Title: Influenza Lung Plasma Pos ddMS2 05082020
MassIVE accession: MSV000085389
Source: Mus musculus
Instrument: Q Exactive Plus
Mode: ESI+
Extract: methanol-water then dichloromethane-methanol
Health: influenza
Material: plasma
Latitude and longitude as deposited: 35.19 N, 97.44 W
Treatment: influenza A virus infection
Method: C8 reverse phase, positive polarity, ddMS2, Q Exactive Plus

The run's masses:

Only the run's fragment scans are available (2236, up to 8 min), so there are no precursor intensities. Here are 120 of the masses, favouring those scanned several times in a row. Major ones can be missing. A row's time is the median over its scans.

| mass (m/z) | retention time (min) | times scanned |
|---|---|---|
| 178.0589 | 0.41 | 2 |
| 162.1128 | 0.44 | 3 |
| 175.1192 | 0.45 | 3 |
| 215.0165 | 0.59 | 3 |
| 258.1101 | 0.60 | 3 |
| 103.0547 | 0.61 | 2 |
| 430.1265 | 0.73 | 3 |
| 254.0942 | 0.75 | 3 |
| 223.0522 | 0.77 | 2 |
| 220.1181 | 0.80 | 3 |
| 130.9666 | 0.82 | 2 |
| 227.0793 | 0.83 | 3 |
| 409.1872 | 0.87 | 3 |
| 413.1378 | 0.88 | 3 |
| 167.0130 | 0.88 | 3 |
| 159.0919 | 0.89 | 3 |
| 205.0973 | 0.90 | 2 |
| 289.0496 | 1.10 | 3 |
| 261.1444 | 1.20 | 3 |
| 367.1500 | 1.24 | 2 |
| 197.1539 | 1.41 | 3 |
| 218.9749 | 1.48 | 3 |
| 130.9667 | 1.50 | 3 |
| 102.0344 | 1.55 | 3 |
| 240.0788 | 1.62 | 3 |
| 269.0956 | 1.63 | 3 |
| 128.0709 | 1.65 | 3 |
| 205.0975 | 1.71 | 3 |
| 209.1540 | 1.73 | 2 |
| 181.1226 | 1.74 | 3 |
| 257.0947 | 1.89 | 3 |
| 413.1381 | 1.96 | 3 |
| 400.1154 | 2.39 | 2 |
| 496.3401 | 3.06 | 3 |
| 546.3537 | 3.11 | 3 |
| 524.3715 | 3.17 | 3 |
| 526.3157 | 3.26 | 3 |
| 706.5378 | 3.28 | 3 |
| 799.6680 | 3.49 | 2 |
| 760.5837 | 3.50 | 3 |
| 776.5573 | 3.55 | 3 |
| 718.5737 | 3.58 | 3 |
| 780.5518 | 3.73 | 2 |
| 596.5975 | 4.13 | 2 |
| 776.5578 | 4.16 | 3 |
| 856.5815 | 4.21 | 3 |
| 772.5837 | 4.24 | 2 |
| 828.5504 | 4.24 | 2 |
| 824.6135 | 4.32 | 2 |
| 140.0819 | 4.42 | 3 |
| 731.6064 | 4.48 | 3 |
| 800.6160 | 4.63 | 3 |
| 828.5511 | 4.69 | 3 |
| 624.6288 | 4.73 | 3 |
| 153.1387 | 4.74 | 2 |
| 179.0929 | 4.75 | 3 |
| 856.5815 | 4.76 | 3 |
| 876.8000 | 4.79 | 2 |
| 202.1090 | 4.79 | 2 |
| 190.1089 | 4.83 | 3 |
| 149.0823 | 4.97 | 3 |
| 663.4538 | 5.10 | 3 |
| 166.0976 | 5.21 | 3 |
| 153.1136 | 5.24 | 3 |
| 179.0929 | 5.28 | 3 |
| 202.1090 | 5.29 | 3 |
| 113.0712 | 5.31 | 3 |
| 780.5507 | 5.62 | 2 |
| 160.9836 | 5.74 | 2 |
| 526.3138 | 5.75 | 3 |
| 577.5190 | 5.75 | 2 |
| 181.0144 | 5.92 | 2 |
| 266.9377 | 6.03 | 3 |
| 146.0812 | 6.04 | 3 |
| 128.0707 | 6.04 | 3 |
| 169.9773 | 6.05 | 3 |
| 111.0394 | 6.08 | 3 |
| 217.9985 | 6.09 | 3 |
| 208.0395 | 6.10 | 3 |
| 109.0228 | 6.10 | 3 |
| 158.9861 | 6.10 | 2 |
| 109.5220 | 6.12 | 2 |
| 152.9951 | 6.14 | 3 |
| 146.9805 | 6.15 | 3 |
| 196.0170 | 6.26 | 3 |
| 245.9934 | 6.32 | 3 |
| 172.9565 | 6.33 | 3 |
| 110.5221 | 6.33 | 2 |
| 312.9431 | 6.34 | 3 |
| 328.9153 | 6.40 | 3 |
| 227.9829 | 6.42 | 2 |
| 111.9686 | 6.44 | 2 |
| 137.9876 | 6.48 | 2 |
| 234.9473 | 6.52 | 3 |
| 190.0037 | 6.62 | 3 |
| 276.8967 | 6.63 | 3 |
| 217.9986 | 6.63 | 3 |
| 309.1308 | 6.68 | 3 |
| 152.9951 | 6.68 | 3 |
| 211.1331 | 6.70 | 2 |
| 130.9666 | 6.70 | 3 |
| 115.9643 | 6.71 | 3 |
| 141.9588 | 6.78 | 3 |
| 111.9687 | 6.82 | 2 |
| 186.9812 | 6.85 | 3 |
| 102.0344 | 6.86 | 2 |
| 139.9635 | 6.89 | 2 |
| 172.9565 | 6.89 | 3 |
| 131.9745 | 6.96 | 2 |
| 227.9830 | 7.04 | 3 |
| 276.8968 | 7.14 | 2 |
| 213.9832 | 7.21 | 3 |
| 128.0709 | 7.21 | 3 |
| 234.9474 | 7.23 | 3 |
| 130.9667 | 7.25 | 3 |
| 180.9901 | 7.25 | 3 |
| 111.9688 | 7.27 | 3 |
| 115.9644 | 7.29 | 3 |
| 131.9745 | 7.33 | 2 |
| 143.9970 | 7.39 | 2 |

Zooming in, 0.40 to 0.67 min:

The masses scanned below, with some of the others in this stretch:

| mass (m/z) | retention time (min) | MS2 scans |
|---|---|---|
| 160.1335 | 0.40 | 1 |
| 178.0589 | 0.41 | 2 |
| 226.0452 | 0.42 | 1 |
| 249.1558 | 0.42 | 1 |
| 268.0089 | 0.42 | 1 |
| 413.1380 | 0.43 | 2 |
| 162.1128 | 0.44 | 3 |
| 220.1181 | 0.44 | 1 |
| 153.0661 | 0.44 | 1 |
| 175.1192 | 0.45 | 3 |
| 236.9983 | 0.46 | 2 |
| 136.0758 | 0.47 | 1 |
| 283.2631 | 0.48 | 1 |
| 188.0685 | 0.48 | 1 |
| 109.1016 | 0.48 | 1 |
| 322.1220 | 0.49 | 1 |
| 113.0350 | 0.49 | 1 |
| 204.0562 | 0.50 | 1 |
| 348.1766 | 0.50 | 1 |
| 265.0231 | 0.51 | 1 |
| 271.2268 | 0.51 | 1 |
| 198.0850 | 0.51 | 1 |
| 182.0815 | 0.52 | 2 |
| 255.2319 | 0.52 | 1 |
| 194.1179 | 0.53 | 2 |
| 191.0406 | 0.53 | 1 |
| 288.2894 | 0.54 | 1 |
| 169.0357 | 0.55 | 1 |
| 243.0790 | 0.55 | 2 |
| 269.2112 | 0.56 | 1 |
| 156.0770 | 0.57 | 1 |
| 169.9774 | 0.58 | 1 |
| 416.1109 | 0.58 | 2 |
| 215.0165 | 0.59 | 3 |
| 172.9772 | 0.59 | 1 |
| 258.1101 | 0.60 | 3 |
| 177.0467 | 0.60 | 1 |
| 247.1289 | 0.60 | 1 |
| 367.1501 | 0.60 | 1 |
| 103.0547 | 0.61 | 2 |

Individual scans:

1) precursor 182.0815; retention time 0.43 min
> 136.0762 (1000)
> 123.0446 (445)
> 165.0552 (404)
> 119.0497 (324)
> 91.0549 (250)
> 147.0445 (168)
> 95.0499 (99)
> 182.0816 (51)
The ion is C9H12NO3+. Class: Carboxylic acids and derivatives.
Peak formulas, by exact mass:
- 182.0816 precursor
- 165.0552 C9H9O3+ (loss of NH3)
- 147.0445 C9H7O2+ (loss of H2O + NH3)
- 136.0762 C8H10NO+ (loss of CH2O2)
- 123.0446 C7H7O2+ (loss of C2H5NO)
- 119.0497 C8H7O+ (loss of CH5NO2)
- 95.0499 C6H7O+ (loss of C3H5NO2)
- 91.0549 C7H7+ (loss of C2H5NO3)

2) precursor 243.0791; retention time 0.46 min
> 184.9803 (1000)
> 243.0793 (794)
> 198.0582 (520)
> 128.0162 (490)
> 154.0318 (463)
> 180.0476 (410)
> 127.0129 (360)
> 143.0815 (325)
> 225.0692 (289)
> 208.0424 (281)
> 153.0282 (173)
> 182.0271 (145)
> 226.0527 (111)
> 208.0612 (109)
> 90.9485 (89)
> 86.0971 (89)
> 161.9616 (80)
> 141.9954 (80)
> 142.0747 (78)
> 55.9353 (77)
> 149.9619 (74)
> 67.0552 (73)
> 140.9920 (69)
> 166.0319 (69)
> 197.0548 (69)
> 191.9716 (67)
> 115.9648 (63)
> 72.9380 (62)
Likely iron adduct ion: FeC9H19N2O2+.

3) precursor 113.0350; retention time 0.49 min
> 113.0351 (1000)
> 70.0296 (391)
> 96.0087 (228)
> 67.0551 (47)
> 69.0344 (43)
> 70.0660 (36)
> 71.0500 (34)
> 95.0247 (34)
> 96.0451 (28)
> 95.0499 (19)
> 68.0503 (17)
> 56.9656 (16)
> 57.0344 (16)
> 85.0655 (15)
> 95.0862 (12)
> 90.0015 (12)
[M+H]+ of C4H4N2O2, probably Uracil, O=c1cc[nH]c(=O)[nH]1. Class: Diazines.
Candidates for C4H4N2O2 [M+H]+, with the chance of each:
- 0.78 Uracil, O=c1cc[nH]c(=O)[nH]1
- 0.22 something else
Peak formulas, by exact mass:
- 113.0351 precursor
- 96.0087 C4H2NO2+ (loss of NH3)
- 95.0247 C4H3N2O+ (loss of H2O)
- 70.0296 C3H4NO+ (loss of HNCO)
- 57.0344 C3H5O+ (loss of CN2O)

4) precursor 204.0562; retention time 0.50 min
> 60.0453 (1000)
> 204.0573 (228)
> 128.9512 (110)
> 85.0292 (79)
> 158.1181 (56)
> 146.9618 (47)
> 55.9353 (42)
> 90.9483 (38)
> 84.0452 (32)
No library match. No formula scored well. Fragments with one fitting formula: 60.0453 C2H6NO+.

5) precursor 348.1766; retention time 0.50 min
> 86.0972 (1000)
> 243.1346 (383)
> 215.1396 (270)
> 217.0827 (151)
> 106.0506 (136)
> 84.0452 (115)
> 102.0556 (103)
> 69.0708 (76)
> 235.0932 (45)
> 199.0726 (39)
Tentatively Ile-Glu-Ser, CCC(C)C(N)C(=O)NC(CCC(=O)O)C(=O)NC(CO)C(=O)O or a related isomer (C14H25N3O7, [M+H]+). Class: Polypeptides.
Peak formulas, by exact mass:
- 243.1346 C11H19N2O4+
- 235.0932 C8H15N2O6+
- 217.0827 C8H13N2O5+
- 215.1396 C10H19N2O3+
- 106.0506 C3H8NO3+
- 102.0556 C4H8NO2+
- 86.0972 C5H12N+
- 84.0452 C4H6NO+
- 69.0708 C5H9+

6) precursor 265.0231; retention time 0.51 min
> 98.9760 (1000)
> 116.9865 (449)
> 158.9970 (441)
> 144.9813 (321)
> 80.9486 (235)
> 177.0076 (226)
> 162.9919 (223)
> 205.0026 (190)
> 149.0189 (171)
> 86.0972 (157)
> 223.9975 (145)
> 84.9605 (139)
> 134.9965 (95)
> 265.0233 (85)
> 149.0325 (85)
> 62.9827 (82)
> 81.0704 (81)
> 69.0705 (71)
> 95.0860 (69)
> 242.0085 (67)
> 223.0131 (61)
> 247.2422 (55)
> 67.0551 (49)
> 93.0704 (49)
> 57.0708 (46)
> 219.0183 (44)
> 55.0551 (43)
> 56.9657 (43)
Likely calcium adduct ion: CaC7H13O8+. This scan alone may not settle the call.

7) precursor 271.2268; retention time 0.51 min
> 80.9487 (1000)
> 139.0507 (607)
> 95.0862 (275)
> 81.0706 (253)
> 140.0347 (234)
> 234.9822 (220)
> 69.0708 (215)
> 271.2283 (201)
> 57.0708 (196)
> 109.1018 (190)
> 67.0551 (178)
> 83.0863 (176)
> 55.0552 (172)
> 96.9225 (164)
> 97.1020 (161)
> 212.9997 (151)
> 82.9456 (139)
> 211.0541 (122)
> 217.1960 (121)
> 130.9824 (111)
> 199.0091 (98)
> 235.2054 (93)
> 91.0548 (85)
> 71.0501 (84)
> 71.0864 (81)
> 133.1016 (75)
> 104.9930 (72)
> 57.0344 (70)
Best ion formula, uncertain: C16H31O3+. Some main peaks are unassigned, so the spectrum may be mixed.

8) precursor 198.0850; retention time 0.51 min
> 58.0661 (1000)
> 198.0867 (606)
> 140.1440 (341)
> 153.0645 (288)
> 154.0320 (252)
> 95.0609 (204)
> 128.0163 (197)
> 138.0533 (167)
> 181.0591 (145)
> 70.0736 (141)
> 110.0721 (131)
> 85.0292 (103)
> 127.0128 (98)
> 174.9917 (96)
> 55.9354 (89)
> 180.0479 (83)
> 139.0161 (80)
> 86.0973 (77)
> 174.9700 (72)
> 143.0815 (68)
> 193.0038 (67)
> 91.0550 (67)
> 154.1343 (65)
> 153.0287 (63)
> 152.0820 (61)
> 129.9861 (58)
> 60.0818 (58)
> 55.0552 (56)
[M+Na]+ of C6H13N3O3, probably Citrulline, NC(=O)NCCCC(N)C(=O)O. Class: Carboxylic acids and derivatives. This scan alone may not settle the call.
Candidates for C6H13N3O3 [M+Na]+, with the chance of each:
- 0.81 Citrulline, NC(=O)NCCCC(N)C(=O)O
- 0.19 something else
Peak formulas, by exact mass:
- 198.0867 precursor
- 181.0591 C6H10N2NaO3+ (loss of NH3)
- 153.0645 C5H10N2NaO2+ (loss of CH3NO)
- 153.0287 C4H6N2NaO3+ (loss of C2H7N)
- 143.0815 C6H11N2O2+ (loss of H2NNaO)
- 138.0533 C5H9NNaO2+ (loss of CH4N2O)
- 127.0128 C2H4N2NaO3+ (loss of C4H9N)
- 110.0721 C5H8N3+
- 95.0609 C5H7N2+
- 86.0973 C5H12N+
- 85.0292 C4H5O2+
- 60.0818 C3H10N+
- 58.0661 C3H8N+
- 55.0552 C4H7+

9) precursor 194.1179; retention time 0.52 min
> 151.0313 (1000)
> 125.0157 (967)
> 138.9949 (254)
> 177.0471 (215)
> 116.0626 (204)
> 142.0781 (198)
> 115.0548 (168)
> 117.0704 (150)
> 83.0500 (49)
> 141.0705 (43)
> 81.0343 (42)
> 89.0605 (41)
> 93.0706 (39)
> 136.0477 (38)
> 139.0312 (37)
Best ion formula, uncertain: C11H16NO2+. Some main peaks are unassigned, so the spectrum may be mixed.

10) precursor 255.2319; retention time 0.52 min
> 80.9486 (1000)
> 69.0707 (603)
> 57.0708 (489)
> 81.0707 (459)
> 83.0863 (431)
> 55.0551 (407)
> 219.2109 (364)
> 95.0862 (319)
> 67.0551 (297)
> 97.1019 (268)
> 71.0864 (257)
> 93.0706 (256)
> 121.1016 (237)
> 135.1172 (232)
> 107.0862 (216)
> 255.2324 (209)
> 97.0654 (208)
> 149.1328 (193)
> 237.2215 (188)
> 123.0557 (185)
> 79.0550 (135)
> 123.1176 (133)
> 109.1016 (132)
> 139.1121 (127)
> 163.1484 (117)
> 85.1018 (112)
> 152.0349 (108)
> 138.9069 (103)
The ion is C16H31O2+. Class: Fatty Acyls.
Peak formulas, by exact mass:
- 255.2324 precursor
- 139.1121 C9H15O+
- 135.1172 C10H15+
- 123.1176 C9H15+
- 121.1016 C9H13+
- 109.1016 C8H13+
- 107.0862 C8H11+
- 97.1019 C7H13+
- 97.0654 C6H9O+
- 95.0862 C7H11+
- 93.0706 C7H9+
- 85.1018 C6H13+
- 83.0863 C6H11+
- 81.0707 C6H9+
- 79.0550 C6H7+
- 71.0864 C5H11+
- 69.0707 C5H9+
- 67.0551 C5H7+
- 57.0708 C4H9+
- 55.0551 C4H7+

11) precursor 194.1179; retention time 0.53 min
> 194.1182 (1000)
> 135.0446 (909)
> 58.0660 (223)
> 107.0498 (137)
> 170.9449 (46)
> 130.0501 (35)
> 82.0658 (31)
C11H16NO2+; most likely C11H16NO2 as [M]+. No structure assigned.
Candidates for C11H16NO2 [M]+, with the chance of each:
- 0.57 (4-carboxyphenyl)methyl-trimethylazanium, C[N+](C)(C)Cc1ccc(C(=O)O)cc1
- 0.06 (3-carboxyphenyl)methyl-trimethylazanium, C[N+](C)(C)Cc1cccc(C(=O)O)c1
- 0.37 something else
Peak formulas, by exact mass:
- 194.1182 precursor
- 135.0446 C8H7O2+ (loss of C3H9N)
- 107.0498 C7H7O+ (loss of C4H9NO)
- 58.0660 C3H8N+

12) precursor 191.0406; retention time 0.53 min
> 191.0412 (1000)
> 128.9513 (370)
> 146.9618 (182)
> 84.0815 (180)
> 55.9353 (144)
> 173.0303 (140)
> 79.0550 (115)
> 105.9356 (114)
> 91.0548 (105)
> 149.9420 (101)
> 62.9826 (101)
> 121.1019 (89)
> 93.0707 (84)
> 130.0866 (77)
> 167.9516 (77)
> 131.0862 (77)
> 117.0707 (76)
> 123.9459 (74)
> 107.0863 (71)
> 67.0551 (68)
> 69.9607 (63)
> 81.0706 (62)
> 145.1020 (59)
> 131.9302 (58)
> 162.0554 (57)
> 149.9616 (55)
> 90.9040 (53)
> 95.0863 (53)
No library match. No formula scored well. Precursor loses H2O to 173.0303. Fragments with one fitting formula: 117.0707 C9H9+.

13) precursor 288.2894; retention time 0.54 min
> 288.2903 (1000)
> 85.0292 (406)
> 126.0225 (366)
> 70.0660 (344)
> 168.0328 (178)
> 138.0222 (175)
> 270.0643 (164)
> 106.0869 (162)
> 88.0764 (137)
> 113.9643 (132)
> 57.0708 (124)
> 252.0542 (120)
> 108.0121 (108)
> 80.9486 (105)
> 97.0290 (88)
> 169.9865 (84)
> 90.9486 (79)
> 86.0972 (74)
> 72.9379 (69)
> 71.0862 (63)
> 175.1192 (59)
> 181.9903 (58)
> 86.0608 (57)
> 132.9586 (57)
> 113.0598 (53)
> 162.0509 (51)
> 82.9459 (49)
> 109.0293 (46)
The ion is C17H38NO2+.

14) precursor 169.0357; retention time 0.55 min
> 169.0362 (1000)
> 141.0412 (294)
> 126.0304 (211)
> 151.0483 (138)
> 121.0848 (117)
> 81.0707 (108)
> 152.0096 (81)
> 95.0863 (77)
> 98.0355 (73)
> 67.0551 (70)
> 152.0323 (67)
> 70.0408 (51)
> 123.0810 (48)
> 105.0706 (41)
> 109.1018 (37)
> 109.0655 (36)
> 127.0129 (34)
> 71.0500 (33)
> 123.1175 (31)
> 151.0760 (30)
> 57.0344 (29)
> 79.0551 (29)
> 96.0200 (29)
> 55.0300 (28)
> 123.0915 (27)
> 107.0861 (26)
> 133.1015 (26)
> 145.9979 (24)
Tentatively Uric acid, O=c1[nH]c(=O)c2[nH]c(O)nc2[nH]1 (C5H4N4O3, [M+H]+).

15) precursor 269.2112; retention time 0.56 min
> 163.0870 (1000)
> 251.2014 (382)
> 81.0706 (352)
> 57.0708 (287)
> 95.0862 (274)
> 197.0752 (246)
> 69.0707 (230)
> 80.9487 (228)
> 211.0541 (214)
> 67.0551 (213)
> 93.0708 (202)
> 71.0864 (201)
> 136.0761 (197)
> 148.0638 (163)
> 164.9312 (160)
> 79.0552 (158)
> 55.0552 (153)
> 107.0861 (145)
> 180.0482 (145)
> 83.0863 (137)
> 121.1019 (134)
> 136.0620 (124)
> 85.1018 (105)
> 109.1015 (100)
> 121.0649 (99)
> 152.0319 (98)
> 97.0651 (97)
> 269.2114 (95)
The ion is C16H29O3+. This scan alone may not settle the call.
Peak formulas, by exact mass:
- 269.2114 precursor
- 251.2014 C16H27O2+ (loss of H2O)
- 121.1019 C9H13+
- 121.0649 C8H9O+
- 109.1015 C8H13+
- 107.0861 C8H11+
- 97.0651 C6H9O+
- 95.0862 C7H11+
- 93.0708 C7H9+
- 85.1018 C6H13+
- 83.0863 C6H11+
- 81.0706 C6H9+
- 79.0552 C6H7+
- 71.0864 C5H11+
- 69.0707 C5H9+
- 67.0551 C5H7+
- 57.0708 C4H9+
- 55.0552 C4H7+

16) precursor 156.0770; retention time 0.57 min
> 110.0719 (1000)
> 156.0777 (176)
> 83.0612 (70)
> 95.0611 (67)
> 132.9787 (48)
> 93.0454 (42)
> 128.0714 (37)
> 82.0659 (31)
Tentative: histidine (C6H9N3O2, [M+H]+), NC(Cc1cnc[nH]1)C(=O)O, or a close isomer. Class: Organic acids and derivatives > Carboxylic acids and derivatives.
Peak formulas, by exact mass:
- 156.0777 precursor
- 110.0719 C5H8N3+ (loss of CH2O2)
- 95.0611 C5H7N2+ (loss of CH3NO2)
- 93.0454 C5H5N2+ (loss of CH5NO2)
- 83.0612 C4H7N2+ (loss of C2H3NO2)

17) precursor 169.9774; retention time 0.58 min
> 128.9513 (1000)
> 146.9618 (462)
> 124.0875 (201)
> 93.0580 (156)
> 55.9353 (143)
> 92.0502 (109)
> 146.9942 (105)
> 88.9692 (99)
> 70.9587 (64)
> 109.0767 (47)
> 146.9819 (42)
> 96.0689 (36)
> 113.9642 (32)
Reads as inorganic or metal-containing ion.

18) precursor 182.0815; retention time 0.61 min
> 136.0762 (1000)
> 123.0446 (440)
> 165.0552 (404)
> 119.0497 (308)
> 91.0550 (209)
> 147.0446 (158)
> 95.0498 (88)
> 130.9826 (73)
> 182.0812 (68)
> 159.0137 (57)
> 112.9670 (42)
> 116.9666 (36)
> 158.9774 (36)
The ion is C9H12NO3+. Class: Carboxylic acids and derivatives.
Peak formulas, by exact mass:
- 182.0812 precursor
- 165.0552 C9H9O3+ (loss of NH3)
- 147.0446 C9H7O2+ (loss of H2O + NH3)
- 136.0762 C8H10NO+ (loss of CH2O2)
- 123.0446 C7H7O2+ (loss of C2H5NO)
- 119.0497 C8H7O+ (loss of CH5NO2)
- 95.0498 C6H7O+ (loss of C3H5NO2)
- 91.0550 C7H7+ (loss of C2H5NO3)

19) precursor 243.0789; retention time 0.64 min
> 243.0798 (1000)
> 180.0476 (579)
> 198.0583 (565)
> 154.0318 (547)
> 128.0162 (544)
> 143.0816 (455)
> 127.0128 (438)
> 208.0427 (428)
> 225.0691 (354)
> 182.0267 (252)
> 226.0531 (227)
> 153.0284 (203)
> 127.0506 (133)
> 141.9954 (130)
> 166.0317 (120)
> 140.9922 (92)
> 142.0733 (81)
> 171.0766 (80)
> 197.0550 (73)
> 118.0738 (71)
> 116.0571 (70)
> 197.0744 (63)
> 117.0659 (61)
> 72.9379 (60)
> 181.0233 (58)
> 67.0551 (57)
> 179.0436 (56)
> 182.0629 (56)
Likely iron adduct ion: FeC9H19N2O2+.

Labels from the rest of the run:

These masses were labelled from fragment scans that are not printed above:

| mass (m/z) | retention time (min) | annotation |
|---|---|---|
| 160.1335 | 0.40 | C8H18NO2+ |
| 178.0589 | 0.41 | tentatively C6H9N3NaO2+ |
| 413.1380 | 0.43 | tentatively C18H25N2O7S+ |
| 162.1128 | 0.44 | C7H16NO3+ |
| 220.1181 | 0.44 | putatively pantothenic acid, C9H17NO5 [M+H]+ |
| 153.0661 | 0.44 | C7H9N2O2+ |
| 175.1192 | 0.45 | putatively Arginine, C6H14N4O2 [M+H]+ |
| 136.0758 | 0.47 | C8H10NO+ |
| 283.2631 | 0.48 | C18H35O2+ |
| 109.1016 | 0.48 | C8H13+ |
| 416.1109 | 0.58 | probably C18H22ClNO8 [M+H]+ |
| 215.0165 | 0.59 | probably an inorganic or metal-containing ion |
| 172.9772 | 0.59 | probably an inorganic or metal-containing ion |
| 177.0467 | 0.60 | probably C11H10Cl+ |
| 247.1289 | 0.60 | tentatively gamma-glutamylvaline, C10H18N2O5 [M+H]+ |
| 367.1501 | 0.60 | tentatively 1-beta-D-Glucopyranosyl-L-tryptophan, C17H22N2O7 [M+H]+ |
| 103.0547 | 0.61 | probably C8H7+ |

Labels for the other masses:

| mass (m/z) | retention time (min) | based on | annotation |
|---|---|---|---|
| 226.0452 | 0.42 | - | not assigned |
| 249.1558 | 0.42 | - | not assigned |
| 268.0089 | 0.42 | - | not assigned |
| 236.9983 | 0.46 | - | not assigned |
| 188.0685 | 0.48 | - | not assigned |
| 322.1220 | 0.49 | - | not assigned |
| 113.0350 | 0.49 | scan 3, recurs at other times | likely Uracil, C4H4N2O2 [M+H]+ (perhaps background, or a peak's tail) |
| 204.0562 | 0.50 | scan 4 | not assigned |
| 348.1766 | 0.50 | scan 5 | tentatively Ile-Glu-Ser or an isomer, C14H25N3O7 [M+H]+ |
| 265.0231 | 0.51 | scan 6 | probably a calcium adduct ion |
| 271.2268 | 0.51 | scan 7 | tentatively C16H31O3+ (the spectrum may be mixed) |
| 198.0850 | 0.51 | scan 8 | likely Citrulline, C6H13N3O3 [M+Na]+ |
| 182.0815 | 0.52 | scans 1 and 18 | C9H12NO3+ |
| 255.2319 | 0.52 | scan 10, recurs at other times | C16H31O2+ (perhaps background, or a peak's tail) |
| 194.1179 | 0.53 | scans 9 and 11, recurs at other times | probably C11H16NO2 [M]+ (perhaps background, or a peak's tail) |
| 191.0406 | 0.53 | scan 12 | not assigned |
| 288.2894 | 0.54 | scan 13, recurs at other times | probably C17H38NO2+ (perhaps background, or a peak's tail) |
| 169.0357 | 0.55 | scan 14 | tentatively Uric acid, C5H4N4O3 [M+H]+ |
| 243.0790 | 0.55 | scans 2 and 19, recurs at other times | probably an iron adduct ion (perhaps background, or a peak's tail) |
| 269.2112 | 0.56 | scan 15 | probably C16H29O3+ |
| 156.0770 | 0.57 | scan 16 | tentatively histidine or an isomer, C6H9N3O2 [M+H]+ |
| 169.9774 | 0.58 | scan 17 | probably an inorganic or metal-containing ion |
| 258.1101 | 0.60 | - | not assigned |